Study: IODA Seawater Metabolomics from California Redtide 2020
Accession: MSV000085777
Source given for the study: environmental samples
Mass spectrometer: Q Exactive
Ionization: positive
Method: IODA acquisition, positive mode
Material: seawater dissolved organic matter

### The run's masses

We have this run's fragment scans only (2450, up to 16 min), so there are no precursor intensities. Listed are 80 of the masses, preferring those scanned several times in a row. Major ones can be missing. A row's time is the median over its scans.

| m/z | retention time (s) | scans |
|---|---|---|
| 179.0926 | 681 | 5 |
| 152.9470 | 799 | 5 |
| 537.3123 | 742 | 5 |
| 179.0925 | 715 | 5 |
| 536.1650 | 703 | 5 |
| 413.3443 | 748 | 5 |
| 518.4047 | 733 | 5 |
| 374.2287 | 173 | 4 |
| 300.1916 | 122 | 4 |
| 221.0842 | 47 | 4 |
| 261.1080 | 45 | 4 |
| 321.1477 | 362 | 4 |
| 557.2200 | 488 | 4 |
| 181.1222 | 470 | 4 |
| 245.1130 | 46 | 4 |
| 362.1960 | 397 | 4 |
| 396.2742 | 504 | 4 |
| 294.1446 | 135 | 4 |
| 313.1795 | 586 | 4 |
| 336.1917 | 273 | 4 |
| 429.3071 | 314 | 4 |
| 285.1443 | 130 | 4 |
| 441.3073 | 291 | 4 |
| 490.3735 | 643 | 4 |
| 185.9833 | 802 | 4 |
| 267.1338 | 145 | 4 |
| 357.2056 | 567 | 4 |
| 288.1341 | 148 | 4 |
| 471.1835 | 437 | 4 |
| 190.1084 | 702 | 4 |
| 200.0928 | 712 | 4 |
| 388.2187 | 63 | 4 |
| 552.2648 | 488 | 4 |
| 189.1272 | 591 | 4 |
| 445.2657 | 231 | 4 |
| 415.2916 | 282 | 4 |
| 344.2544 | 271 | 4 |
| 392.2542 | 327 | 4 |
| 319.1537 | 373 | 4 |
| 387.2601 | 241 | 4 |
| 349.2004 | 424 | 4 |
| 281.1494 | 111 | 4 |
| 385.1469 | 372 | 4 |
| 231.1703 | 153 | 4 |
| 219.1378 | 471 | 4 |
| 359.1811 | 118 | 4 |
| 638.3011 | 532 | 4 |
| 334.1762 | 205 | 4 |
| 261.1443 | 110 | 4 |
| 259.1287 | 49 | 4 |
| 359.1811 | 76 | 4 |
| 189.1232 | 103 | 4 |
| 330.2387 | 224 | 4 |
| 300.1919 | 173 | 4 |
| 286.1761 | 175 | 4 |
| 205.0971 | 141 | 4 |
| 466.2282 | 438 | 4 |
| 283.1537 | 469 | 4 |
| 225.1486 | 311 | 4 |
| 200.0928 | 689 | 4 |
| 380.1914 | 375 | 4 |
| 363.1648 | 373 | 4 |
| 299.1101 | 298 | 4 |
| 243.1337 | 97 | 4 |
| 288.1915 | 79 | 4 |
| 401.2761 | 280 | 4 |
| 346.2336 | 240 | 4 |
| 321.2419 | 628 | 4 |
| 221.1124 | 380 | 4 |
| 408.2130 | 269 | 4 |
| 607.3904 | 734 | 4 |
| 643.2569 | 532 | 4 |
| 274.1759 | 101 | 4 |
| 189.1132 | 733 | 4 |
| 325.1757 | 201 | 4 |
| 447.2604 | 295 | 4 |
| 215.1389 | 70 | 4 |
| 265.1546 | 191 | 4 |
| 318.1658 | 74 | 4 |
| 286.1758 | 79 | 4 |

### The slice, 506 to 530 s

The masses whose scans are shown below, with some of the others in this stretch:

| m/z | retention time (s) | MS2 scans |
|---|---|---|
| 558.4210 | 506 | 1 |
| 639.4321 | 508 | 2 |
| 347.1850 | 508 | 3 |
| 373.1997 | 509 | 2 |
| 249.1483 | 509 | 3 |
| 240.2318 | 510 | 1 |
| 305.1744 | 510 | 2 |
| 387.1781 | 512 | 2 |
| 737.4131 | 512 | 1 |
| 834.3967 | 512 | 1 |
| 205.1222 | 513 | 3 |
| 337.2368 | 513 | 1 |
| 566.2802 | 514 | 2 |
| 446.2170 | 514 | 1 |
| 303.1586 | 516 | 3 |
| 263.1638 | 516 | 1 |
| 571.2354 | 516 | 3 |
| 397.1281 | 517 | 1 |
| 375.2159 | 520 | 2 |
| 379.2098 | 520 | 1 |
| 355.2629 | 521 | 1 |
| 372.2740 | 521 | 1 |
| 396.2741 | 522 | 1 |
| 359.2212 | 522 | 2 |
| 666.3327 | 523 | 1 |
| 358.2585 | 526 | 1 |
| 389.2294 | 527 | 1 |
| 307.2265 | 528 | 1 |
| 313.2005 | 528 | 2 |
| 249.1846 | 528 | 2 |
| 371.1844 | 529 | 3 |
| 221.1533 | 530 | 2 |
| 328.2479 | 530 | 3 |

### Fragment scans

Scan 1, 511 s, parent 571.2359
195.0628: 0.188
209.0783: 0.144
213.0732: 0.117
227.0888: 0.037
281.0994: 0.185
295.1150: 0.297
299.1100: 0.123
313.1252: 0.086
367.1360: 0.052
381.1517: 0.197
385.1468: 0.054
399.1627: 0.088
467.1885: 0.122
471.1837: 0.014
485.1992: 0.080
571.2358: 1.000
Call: C25H40NaO13+; most likely C25H40O13 as [M+Na]+. No structure assigned. (p = 0.99).
Assigned peaks:
571.2358 precursor
485.1992 C21H34NaO11+
471.1837 C20H32NaO11+
467.1885 C21H32NaO10+
399.1627 C17H28NaO9+
385.1468 C16H26NaO9+
381.1517 C17H26NaO8+
367.1360 C16H24NaO8+
313.1252 C13H22NaO7+
299.1100 C12H20NaO7+
295.1150 C13H20NaO6+
281.0994 C12H18NaO6+
227.0888 C9H16NaO5+
213.0732 C8H14NaO5+
209.0783 C9H14NaO4+
195.0628 C8H12NaO4+
Ranked candidates for C25H40O13 [M+Na]+:
COC(=O)CC(C)OC(=O)CC(C)OC(=O)CC(C)OC(=O)CC(C)OC(=O)CC(C)OC(=O)CC(C)O (in silico) 0.08
CCC(O)C(=O)OC(CC)C(=O)OC(CC)C(=O)OC(CC)C(=O)OC(CC)C(=O)OC(CC)C(=O)OC 0.05
something else 0.87

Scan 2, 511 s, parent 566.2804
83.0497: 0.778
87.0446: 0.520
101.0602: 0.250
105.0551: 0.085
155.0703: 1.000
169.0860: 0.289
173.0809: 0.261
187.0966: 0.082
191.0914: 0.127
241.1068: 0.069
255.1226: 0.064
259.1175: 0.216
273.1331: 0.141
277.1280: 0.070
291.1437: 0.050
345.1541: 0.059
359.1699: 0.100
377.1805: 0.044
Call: Elutes with scan 1, and the two masses fit one molecule, C25H40O13, as [M+Na]+ there and [M+NH4]+ here. So this ion is probably C25H44NO13+.
Assigned peaks:
377.1805 C17H29O9+
359.1699 C17H27O8+
345.1541 C16H25O8+
291.1437 C13H23O7+
277.1280 C12H21O7+
273.1331 C13H21O6+
259.1175 C12H19O6+
255.1226 C13H19O5+
241.1068 C12H17O5+
191.0914 C8H15O5+
187.0966 C9H15O4+
173.0809 C8H13O4+
169.0860 C9H13O3+
155.0703 C8H11O3+
105.0551 C4H9O3+
101.0602 C5H9O2+
87.0446 C4H7O2+
83.0497 C5H7O+

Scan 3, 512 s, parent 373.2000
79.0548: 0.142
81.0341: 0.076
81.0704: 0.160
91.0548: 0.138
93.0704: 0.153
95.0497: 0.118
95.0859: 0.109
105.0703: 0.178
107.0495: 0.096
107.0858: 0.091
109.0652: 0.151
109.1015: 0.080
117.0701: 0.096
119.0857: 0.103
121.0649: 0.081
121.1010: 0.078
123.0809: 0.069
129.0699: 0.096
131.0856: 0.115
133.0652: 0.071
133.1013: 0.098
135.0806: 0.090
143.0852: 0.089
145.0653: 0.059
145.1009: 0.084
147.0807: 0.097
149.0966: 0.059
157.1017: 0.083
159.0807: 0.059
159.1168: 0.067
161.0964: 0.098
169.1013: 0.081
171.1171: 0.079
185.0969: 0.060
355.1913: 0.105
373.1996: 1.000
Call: Level 3: related to the [M+H]+ ion of Bufarenogin, CC12CCC(O)CC1CCC1C2C(=O)C(O)C2(C)C(c3ccc(=O)oc3)CCC12O, with -C2H4O (-44.0262 Da). Ion C22H29O5+, neutral C22H28O5. The formula is firmer than the structure.
Assigned peaks:
373.1996 precursor
355.1913 C22H27O4+
185.0969 C13H13O+
171.1171 C13H15+
169.1013 C13H13+
161.0964 C11H13O+
159.1168 C12H15+
159.0807 C11H11O+
157.1017 C12H13+
149.0966 C10H13O+
147.0807 C10H11O+
145.0653 C10H9O+
143.0852 C11H11+
133.0652 C9H9O+
129.0699 C10H9+
121.1010 C9H13+
121.0649 C8H9O+
119.0857 C9H11+
117.0701 C9H9+
109.1015 C8H13+
109.0652 C7H9O+
107.0858 C8H11+
107.0495 C7H7O+
105.0703 C8H9+
95.0859 C7H11+
95.0497 C6H7O+
93.0704 C7H9+
91.0548 C7H7+
81.0704 C6H9+
79.0548 C6H7+

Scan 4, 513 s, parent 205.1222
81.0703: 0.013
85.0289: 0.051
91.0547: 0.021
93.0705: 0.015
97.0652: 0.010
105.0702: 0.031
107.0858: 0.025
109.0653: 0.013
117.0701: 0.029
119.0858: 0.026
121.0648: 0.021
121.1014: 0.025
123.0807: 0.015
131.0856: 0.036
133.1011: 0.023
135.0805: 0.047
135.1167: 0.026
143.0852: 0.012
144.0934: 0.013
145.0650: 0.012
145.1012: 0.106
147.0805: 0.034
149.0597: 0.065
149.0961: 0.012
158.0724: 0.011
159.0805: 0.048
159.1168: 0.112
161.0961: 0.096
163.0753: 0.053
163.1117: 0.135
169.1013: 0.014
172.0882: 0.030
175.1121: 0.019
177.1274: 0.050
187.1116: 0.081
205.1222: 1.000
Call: Ion formula C13H17O2+; adduct and structure open. (p = 1.00).
Assigned peaks:
205.1222 precursor
187.1116 C13H15O+
177.1274 C12H17O+
175.1121 C12H15O+
172.0882 C12H12O+•
169.1013 C13H13+
163.1117 C11H15O+
163.0753 C10H11O2+
161.0961 C11H13O+
159.1168 C12H15+
159.0805 C11H11O+
149.0961 C10H13O+
149.0597 C9H9O2+
147.0805 C10H11O+
145.0650 C10H9O+
144.0934 C11H12+•
143.0852 C11H11+
135.1167 C10H15+
135.0805 C9H11O+
123.0807 C8H11O+
121.1014 C9H13+
121.0648 C8H9O+
119.0858 C9H11+
117.0701 C9H9+
109.0653 C7H9O+
107.0858 C8H11+
105.0702 C8H9+
97.0652 C6H9O+
93.0705 C7H9+
91.0547 C7H7+
85.0289 C4H5O2+
81.0703 C6H9+

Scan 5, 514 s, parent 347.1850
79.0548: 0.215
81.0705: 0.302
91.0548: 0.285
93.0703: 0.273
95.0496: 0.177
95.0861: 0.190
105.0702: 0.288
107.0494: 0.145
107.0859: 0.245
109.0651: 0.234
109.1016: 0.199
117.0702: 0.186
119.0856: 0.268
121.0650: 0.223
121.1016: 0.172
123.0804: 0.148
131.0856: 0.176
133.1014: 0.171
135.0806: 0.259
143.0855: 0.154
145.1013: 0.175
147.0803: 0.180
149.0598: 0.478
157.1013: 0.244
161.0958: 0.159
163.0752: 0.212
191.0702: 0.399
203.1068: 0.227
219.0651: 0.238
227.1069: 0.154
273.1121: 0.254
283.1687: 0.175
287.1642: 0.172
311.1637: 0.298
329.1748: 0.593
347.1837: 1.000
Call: Ion formula C20H27O5+; adduct and structure open. (p = 0.99).
Assigned peaks:
347.1837 precursor
329.1748 C20H25O4+
311.1637 C20H23O3+
287.1642 C18H23O3+
283.1687 C19H23O2+
273.1121 C16H17O4+
227.1069 C15H15O2+
219.0651 C12H11O4+
203.1068 C13H15O2+
191.0702 C11H11O3+
163.0752 C10H11O2+
161.0958 C11H13O+
157.1013 C12H13+
149.0598 C9H9O2+
147.0803 C10H11O+
143.0855 C11H11+
135.0806 C9H11O+
123.0804 C8H11O+
121.1016 C9H13+
121.0650 C8H9O+
119.0856 C9H11+
117.0702 C9H9+
109.1016 C8H13+
109.0651 C7H9O+
107.0859 C8H11+
107.0494 C7H7O+
105.0702 C8H9+
95.0861 C7H11+
95.0496 C6H7O+
93.0703 C7H9+
91.0548 C7H7+
81.0705 C6H9+
79.0548 C6H7+

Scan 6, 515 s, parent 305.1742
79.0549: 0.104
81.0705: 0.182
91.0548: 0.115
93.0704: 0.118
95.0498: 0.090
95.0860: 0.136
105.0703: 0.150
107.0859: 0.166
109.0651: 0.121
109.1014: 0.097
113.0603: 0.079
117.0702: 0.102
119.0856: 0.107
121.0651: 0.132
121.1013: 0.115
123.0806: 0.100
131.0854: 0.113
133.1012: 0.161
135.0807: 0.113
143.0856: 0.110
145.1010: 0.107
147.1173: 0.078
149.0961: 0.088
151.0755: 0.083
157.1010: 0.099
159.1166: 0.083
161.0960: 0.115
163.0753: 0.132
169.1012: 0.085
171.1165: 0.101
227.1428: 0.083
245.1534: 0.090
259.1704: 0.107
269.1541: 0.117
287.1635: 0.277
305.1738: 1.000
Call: Ion formula C18H25O4+; adduct and structure open. (p = 1.00).
Assigned peaks:
305.1738 precursor
287.1635 C18H23O3+
269.1541 C18H21O2+
259.1704 C17H23O2+
245.1534 C16H21O2+
227.1428 C16H19O+
171.1165 C13H15+
169.1012 C13H13+
163.0753 C10H11O2+
161.0960 C11H13O+
159.1166 C12H15+
157.1010 C12H13+
151.0755 C9H11O2+
149.0961 C10H13O+
147.1173 C11H15+
143.0856 C11H11+
135.0807 C9H11O+
123.0806 C8H11O+
121.1013 C9H13+
121.0651 C8H9O+
119.0856 C9H11+
117.0702 C9H9+
113.0603 C6H9O2+
109.1014 C8H13+
109.0651 C7H9O+
107.0859 C8H11+
105.0703 C8H9+
95.0860 C7H11+
95.0498 C6H7O+
93.0704 C7H9+
91.0548 C7H7+
81.0705 C6H9+
79.0549 C6H7+

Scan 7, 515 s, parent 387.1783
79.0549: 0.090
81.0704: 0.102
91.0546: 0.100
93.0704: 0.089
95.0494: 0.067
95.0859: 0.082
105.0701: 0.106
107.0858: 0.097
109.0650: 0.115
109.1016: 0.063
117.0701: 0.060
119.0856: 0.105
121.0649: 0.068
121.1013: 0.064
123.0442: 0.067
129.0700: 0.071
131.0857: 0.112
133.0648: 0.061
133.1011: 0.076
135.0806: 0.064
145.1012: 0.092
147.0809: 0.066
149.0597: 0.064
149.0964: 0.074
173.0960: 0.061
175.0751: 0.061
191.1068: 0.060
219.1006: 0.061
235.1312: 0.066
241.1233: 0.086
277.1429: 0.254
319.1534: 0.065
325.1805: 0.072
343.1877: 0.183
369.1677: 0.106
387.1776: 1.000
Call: C20H28NaO6+; most likely C20H28O6 as [M+Na]+. No structure assigned. (p = 0.94).
Assigned peaks:
387.1776 precursor
369.1677 C20H26NaO5+
343.1877 C19H28NaO4+
319.1534 C18H23O5+
277.1429 C16H21O4+
241.1233 C16H17O2+
235.1312 C12H20NaO3+
191.1068 C12H15O2+
175.0751 C11H11O2+
173.0960 C12H13O+
149.0964 C10H13O+
149.0597 C9H9O2+
147.0809 C10H11O+
135.0806 C9H11O+
133.0648 C9H9O+
129.0700 C10H9+
123.0442 C7H7O2+
121.1013 C9H13+
121.0649 C8H9O+
119.0856 C9H11+
117.0701 C9H9+
109.1016 C8H13+
109.0650 C7H9O+
107.0858 C8H11+
105.0701 C8H9+
95.0859 C7H11+
95.0494 C6H7O+
93.0704 C7H9+
91.0546 C7H7+
81.0704 C6H9+
79.0549 C6H7+

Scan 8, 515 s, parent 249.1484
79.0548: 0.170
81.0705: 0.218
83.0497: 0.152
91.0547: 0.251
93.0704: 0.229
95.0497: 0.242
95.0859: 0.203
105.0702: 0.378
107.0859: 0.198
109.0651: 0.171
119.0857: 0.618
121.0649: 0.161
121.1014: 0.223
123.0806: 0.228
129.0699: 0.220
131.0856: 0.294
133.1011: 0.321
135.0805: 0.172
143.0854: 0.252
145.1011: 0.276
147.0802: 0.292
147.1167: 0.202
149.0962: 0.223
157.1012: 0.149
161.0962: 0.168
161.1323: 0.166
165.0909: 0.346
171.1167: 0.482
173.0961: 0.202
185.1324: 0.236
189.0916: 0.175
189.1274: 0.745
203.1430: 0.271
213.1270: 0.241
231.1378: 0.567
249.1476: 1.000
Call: Ion formula C15H21O3+; adduct and structure open. (p = 1.00).
Assigned peaks:
249.1476 precursor
231.1378 C15H19O2+
213.1270 C15H17O+
203.1430 C14H19O+
189.1274 C13H17O+
189.0916 C12H13O2+
185.1324 C14H17+
173.0961 C12H13O+
171.1167 C13H15+
165.0909 C10H13O2+
161.1323 C12H17+
161.0962 C11H13O+
157.1012 C12H13+
149.0962 C10H13O+
147.1167 C11H15+
147.0802 C10H11O+
143.0854 C11H11+
135.0805 C9H11O+
129.0699 C10H9+
123.0806 C8H11O+
121.1014 C9H13+
121.0649 C8H9O+
119.0857 C9H11+
109.0651 C7H9O+
107.0859 C8H11+
105.0702 C8H9+
95.0859 C7H11+
95.0497 C6H7O+
93.0704 C7H9+
91.0547 C7H7+
83.0497 C5H7O+
81.0705 C6H9+
79.0548 C6H7+

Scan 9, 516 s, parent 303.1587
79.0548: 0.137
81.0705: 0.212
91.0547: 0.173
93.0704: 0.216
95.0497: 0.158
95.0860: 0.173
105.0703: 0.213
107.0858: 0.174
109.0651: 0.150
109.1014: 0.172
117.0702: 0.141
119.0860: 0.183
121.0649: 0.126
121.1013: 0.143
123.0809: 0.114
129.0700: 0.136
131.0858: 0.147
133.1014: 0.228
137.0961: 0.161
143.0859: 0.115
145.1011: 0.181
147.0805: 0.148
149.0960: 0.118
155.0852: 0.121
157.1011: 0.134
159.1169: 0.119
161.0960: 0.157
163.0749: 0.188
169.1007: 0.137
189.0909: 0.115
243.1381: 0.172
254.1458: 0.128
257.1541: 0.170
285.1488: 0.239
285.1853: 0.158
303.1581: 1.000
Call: Ion formula C18H23O4+; adduct and structure open. (p = 0.99).
Assigned peaks:
303.1581 precursor
285.1488 C18H21O3+
257.1541 C17H21O2+
243.1381 C16H19O2+
189.0909 C12H13O2+
169.1007 C13H13+
163.0749 C10H11O2+
161.0960 C11H13O+
159.1169 C12H15+
157.1011 C12H13+
155.0852 C12H11+
149.0960 C10H13O+
147.0805 C10H11O+
143.0859 C11H11+
137.0961 C9H13O+
129.0700 C10H9+
123.0809 C8H11O+
121.1013 C9H13+
121.0649 C8H9O+
119.0860 C9H11+
117.0702 C9H9+
109.1014 C8H13+
109.0651 C7H9O+
107.0858 C8H11+
105.0703 C8H9+
95.0860 C7H11+
95.0497 C6H7O+
93.0704 C7H9+
91.0547 C7H7+
81.0705 C6H9+
79.0548 C6H7+

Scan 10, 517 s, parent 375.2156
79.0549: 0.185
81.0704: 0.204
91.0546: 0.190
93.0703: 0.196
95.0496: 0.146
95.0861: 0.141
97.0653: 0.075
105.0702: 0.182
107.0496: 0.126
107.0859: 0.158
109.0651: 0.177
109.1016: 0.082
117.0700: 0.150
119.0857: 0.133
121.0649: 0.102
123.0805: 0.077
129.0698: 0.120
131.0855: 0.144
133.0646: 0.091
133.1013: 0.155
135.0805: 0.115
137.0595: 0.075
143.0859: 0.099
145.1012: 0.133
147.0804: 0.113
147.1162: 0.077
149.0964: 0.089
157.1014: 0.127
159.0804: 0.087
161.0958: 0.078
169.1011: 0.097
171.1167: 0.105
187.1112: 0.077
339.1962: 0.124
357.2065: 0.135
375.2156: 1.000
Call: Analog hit: Bufarenogin | CC12CCC(O)CC1CCC1C2C(=O)C(O)C2(C)C(c3ccc(=O)oc3)CCC12O | [M+H]+ | delta -42.0106 | -C2H2O. Ion C22H31O5+, neutral C22H30O5. The scaffold is a hypothesis.
Assigned peaks:
375.2156 precursor
357.2065 C22H29O4+
171.1167 C13H15+
169.1011 C13H13+
161.0958 C11H13O+
159.0804 C11H11O+
157.1014 C12H13+
149.0964 C10H13O+
147.1162 C11H15+
147.0804 C10H11O+
143.0859 C11H11+
135.0805 C9H11O+
133.0646 C9H9O+
129.0698 C10H9+
121.0649 C8H9O+
119.0857 C9H11+
117.0700 C9H9+
109.1016 C8H13+
109.0651 C7H9O+
107.0859 C8H11+
107.0496 C7H7O+
105.0702 C8H9+
95.0861 C7H11+
95.0496 C6H7O+
93.0703 C7H9+
91.0546 C7H7+
81.0704 C6H9+
79.0549 C6H7+

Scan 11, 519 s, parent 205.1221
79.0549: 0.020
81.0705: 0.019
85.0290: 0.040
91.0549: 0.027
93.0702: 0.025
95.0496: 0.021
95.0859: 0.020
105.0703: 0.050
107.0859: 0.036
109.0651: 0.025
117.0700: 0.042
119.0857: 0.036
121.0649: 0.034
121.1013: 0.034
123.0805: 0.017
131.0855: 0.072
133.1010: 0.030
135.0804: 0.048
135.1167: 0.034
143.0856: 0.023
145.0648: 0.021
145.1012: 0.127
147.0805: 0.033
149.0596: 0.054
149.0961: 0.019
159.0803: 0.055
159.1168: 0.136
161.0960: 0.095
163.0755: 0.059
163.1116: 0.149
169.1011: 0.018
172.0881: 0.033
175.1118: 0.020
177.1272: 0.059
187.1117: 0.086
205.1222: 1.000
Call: Ion formula C13H17O2+; adduct and structure open. (p = 1.00).
Assigned peaks:
205.1222 precursor
187.1117 C13H15O+
177.1272 C12H17O+
175.1118 C12H15O+
172.0881 C12H12O+•
169.1011 C13H13+
163.1116 C11H15O+
163.0755 C10H11O2+
161.0960 C11H13O+
159.1168 C12H15+
159.0803 C11H11O+
149.0961 C10H13O+
149.0596 C9H9O2+
147.0805 C10H11O+
145.0648 C10H9O+
143.0856 C11H11+
135.1167 C10H15+
135.0804 C9H11O+
123.0805 C8H11O+
121.1013 C9H13+
121.0649 C8H9O+
119.0857 C9H11+
117.0700 C9H9+
109.0651 C7H9O+
107.0859 C8H11+
105.0703 C8H9+
95.0859 C7H11+
95.0496 C6H7O+
93.0702 C7H9+
91.0549 C7H7+
85.0290 C4H5O2+
81.0705 C6H9+
79.0549 C6H7+

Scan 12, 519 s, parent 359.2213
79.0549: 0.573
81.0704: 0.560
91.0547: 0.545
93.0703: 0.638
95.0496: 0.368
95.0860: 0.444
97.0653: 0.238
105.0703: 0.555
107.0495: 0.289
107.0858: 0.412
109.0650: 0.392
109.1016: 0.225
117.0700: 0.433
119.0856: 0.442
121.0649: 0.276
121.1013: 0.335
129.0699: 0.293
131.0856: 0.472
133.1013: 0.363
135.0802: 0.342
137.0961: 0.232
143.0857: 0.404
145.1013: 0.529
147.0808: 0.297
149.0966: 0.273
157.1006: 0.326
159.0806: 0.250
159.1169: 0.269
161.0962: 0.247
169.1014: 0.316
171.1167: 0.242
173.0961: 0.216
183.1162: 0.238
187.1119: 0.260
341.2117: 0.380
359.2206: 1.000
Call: C22H31O4+; most likely C22H30O4 as [M+H]+. No structure assigned. (p = 0.96).
Assigned peaks:
359.2206 precursor
341.2117 C22H29O3+
187.1119 C13H15O+
183.1162 C14H15+
173.0961 C12H13O+
171.1167 C13H15+
169.1014 C13H13+
161.0962 C11H13O+
159.1169 C12H15+
159.0806 C11H11O+
157.1006 C12H13+
149.0966 C10H13O+
147.0808 C10H11O+
143.0857 C11H11+
137.0961 C9H13O+
135.0802 C9H11O+
129.0699 C10H9+
121.1013 C9H13+
121.0649 C8H9O+
119.0856 C9H11+
117.0700 C9H9+
109.1016 C8H13+
109.0650 C7H9O+
107.0858 C8H11+
107.0495 C7H7O+
105.0703 C8H9+
97.0653 C6H9O+
95.0860 C7H11+
95.0496 C6H7O+
93.0703 C7H9+
91.0547 C7H7+
81.0704 C6H9+
79.0549 C6H7+
Ranked candidates for C22H30O4 [M+H]+:
Canrenoic acid, CC12CCC(=O)C=C1C=CC1C2CCC2(C)C1CCC2(O)CCC(=O)O 0.24
13-epi-13-J4-NeuroP, CCC1C(=O)C=CC1C=CC(O)CC=CCC=CCC=CCCC(=O)O 0.04
something else 0.72

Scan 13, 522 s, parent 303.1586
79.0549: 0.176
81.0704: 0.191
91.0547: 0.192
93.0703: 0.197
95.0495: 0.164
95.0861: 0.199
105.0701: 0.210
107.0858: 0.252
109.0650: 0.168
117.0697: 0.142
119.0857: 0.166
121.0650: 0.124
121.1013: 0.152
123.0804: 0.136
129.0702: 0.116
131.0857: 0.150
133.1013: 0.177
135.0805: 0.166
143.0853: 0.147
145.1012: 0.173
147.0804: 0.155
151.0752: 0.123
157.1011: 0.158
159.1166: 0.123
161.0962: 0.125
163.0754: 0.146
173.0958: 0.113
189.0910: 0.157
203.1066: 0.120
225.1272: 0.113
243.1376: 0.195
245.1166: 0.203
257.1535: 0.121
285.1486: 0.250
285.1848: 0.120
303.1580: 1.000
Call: Tentative composition C18H23O4+. (p = 0.79).
Assigned peaks:
303.1580 precursor
285.1486 C18H21O3+
257.1535 C17H21O2+
245.1166 C15H17O3+
243.1376 C16H19O2+
225.1272 C16H17O+
203.1066 C13H15O2+
189.0910 C12H13O2+
173.0958 C12H13O+
163.0754 C10H11O2+
161.0962 C11H13O+
159.1166 C12H15+
157.1011 C12H13+
151.0752 C9H11O2+
147.0804 C10H11O+
143.0853 C11H11+
135.0805 C9H11O+
129.0702 C10H9+
123.0804 C8H11O+
121.1013 C9H13+
121.0650 C8H9O+
119.0857 C9H11+
117.0697 C9H9+
109.0650 C7H9O+
107.0858 C8H11+
105.0701 C8H9+
95.0861 C7H11+
95.0495 C6H7O+
93.0703 C7H9+
91.0547 C7H7+
81.0704 C6H9+
79.0549 C6H7+

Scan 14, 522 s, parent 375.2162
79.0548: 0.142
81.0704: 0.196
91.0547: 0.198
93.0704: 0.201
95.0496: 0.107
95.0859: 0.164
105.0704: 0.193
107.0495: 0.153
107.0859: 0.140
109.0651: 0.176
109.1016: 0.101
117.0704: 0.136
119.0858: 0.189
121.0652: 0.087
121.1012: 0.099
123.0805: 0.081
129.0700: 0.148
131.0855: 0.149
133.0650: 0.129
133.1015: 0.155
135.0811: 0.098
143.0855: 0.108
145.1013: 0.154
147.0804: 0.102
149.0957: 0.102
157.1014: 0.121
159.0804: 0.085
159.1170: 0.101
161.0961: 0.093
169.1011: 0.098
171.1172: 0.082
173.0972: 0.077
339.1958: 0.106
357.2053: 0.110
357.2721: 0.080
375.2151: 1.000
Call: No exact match. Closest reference: Bufarenogin, CC12CCC(O)CC1CCC1C2C(=O)C(O)C2(C)C(c3ccc(=O)oc3)CCC12O ([M+H]+ 417.2272), shifted by -42.0106 (-C2H2O). So [M+H]+ of C22H30O5. The link is tentative.
Assigned peaks:
375.2151 precursor
357.2053 C22H29O4+
173.0972 C12H13O+
171.1172 C13H15+
169.1011 C13H13+
161.0961 C11H13O+
159.1170 C12H15+
159.0804 C11H11O+
157.1014 C12H13+
149.0957 C10H13O+
147.0804 C10H11O+
143.0855 C11H11+
135.0811 C9H11O+
133.0650 C9H9O+
129.0700 C10H9+
121.1012 C9H13+
121.0652 C8H9O+
119.0858 C9H11+
117.0704 C9H9+
109.1016 C8H13+
109.0651 C7H9O+
107.0859 C8H11+
107.0495 C7H7O+
105.0704 C8H9+
95.0859 C7H11+
95.0496 C6H7O+
93.0704 C7H9+
91.0547 C7H7+
81.0704 C6H9+
79.0548 C6H7+

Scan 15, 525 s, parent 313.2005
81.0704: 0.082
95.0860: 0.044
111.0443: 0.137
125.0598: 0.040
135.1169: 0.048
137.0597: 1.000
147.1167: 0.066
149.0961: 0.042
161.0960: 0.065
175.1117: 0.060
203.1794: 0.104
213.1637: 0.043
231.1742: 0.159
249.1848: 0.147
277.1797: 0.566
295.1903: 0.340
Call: Ion formula C17H29O5+; adduct and structure open. (p = 0.99).
Assigned peaks:
295.1903 C17H27O4+
277.1797 C17H25O3+
249.1848 C16H25O2+
231.1742 C16H23O+
213.1637 C16H21+
203.1794 C15H23+
161.0960 C11H13O+
149.0961 C10H13O+
147.1167 C11H15+
137.0597 C8H9O2+
135.1169 C10H15+
125.0598 C7H9O2+
111.0443 C6H7O2+
95.0860 C7H11+
81.0704 C6H9+

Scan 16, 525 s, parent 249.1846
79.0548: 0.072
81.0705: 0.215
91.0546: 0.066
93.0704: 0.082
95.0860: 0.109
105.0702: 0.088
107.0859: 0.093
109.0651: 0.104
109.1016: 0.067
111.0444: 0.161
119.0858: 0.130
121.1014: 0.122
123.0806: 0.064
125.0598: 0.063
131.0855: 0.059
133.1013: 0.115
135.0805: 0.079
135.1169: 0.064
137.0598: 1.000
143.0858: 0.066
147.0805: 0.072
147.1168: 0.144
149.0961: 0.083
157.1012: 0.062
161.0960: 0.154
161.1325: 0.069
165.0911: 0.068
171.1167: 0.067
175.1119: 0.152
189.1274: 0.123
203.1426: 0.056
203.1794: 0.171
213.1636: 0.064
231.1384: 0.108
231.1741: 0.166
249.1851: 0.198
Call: Ion formula C16H25O2+; adduct and structure open. (p = 0.99).
Assigned peaks:
249.1851 precursor
231.1741 C16H23O+
213.1636 C16H21+
203.1794 C15H23+
203.1426 C14H19O+
189.1274 C13H17O+
175.1119 C12H15O+
171.1167 C13H15+
165.0911 C10H13O2+
161.1325 C12H17+
161.0960 C11H13O+
149.0961 C10H13O+
147.1168 C11H15+
147.0805 C10H11O+
137.0598 C8H9O2+
135.1169 C10H15+
135.0805 C9H11O+
125.0598 C7H9O2+
123.0806 C8H11O+
121.1014 C9H13+
119.0858 C9H11+
111.0444 C6H7O2+
109.1016 C8H13+
109.0651 C7H9O+
107.0859 C8H11+
105.0702 C8H9+
95.0860 C7H11+
93.0704 C7H9+
91.0546 C7H7+
81.0705 C6H9+
79.0548 C6H7+

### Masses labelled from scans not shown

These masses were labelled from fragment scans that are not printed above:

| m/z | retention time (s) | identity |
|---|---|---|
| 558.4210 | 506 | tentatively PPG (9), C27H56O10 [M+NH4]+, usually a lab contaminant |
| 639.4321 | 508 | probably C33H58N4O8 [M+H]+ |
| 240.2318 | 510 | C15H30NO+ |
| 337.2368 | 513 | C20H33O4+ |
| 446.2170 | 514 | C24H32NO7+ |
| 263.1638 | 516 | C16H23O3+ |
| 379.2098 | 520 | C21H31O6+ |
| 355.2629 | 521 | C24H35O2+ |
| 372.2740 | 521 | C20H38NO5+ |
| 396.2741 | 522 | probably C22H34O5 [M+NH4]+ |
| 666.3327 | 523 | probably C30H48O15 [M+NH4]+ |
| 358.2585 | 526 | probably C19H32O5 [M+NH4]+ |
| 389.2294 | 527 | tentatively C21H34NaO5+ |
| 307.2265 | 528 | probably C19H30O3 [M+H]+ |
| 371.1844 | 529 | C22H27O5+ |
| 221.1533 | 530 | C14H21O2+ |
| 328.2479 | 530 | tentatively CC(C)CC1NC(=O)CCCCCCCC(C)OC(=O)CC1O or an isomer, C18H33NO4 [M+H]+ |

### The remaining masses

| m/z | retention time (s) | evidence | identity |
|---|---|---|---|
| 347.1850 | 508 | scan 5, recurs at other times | C20H27O5+ (perhaps background, or a peak's tail) |
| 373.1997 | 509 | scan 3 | probably C22H28O5 [M+H]+ |
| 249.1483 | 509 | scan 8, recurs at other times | C15H21O3+ (perhaps background, or a peak's tail) |
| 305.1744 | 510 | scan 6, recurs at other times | C18H25O4+ (perhaps background, or a peak's tail) |
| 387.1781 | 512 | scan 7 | probably C20H28O6 [M+Na]+ |
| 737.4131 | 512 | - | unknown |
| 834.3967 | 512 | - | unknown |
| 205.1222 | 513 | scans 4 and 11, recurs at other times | C13H17O2+ (perhaps background, or a peak's tail) |
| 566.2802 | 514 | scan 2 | probably C25H40O13 [M+NH4]+ |
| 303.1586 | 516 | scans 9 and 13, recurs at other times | C18H23O4+ (perhaps background, or a peak's tail) |
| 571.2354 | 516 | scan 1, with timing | probably [M+Na]+ of the molecule that gives 566.2802 (C25H40O13) |
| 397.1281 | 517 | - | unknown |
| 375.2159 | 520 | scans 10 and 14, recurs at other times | probably C22H30O5 [M+H]+ (perhaps background, or a peak's tail) |
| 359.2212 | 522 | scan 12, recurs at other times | probably C22H30O4 [M+H]+ (perhaps background, or a peak's tail) |
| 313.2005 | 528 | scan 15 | C17H29O5+ |
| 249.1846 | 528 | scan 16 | C16H25O2+ |

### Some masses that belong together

- At 514 s, 2 masses probably come from one molecule, C25H40O13: 566.2802 [M+NH4]+ and 571.2354 [M+Na]+.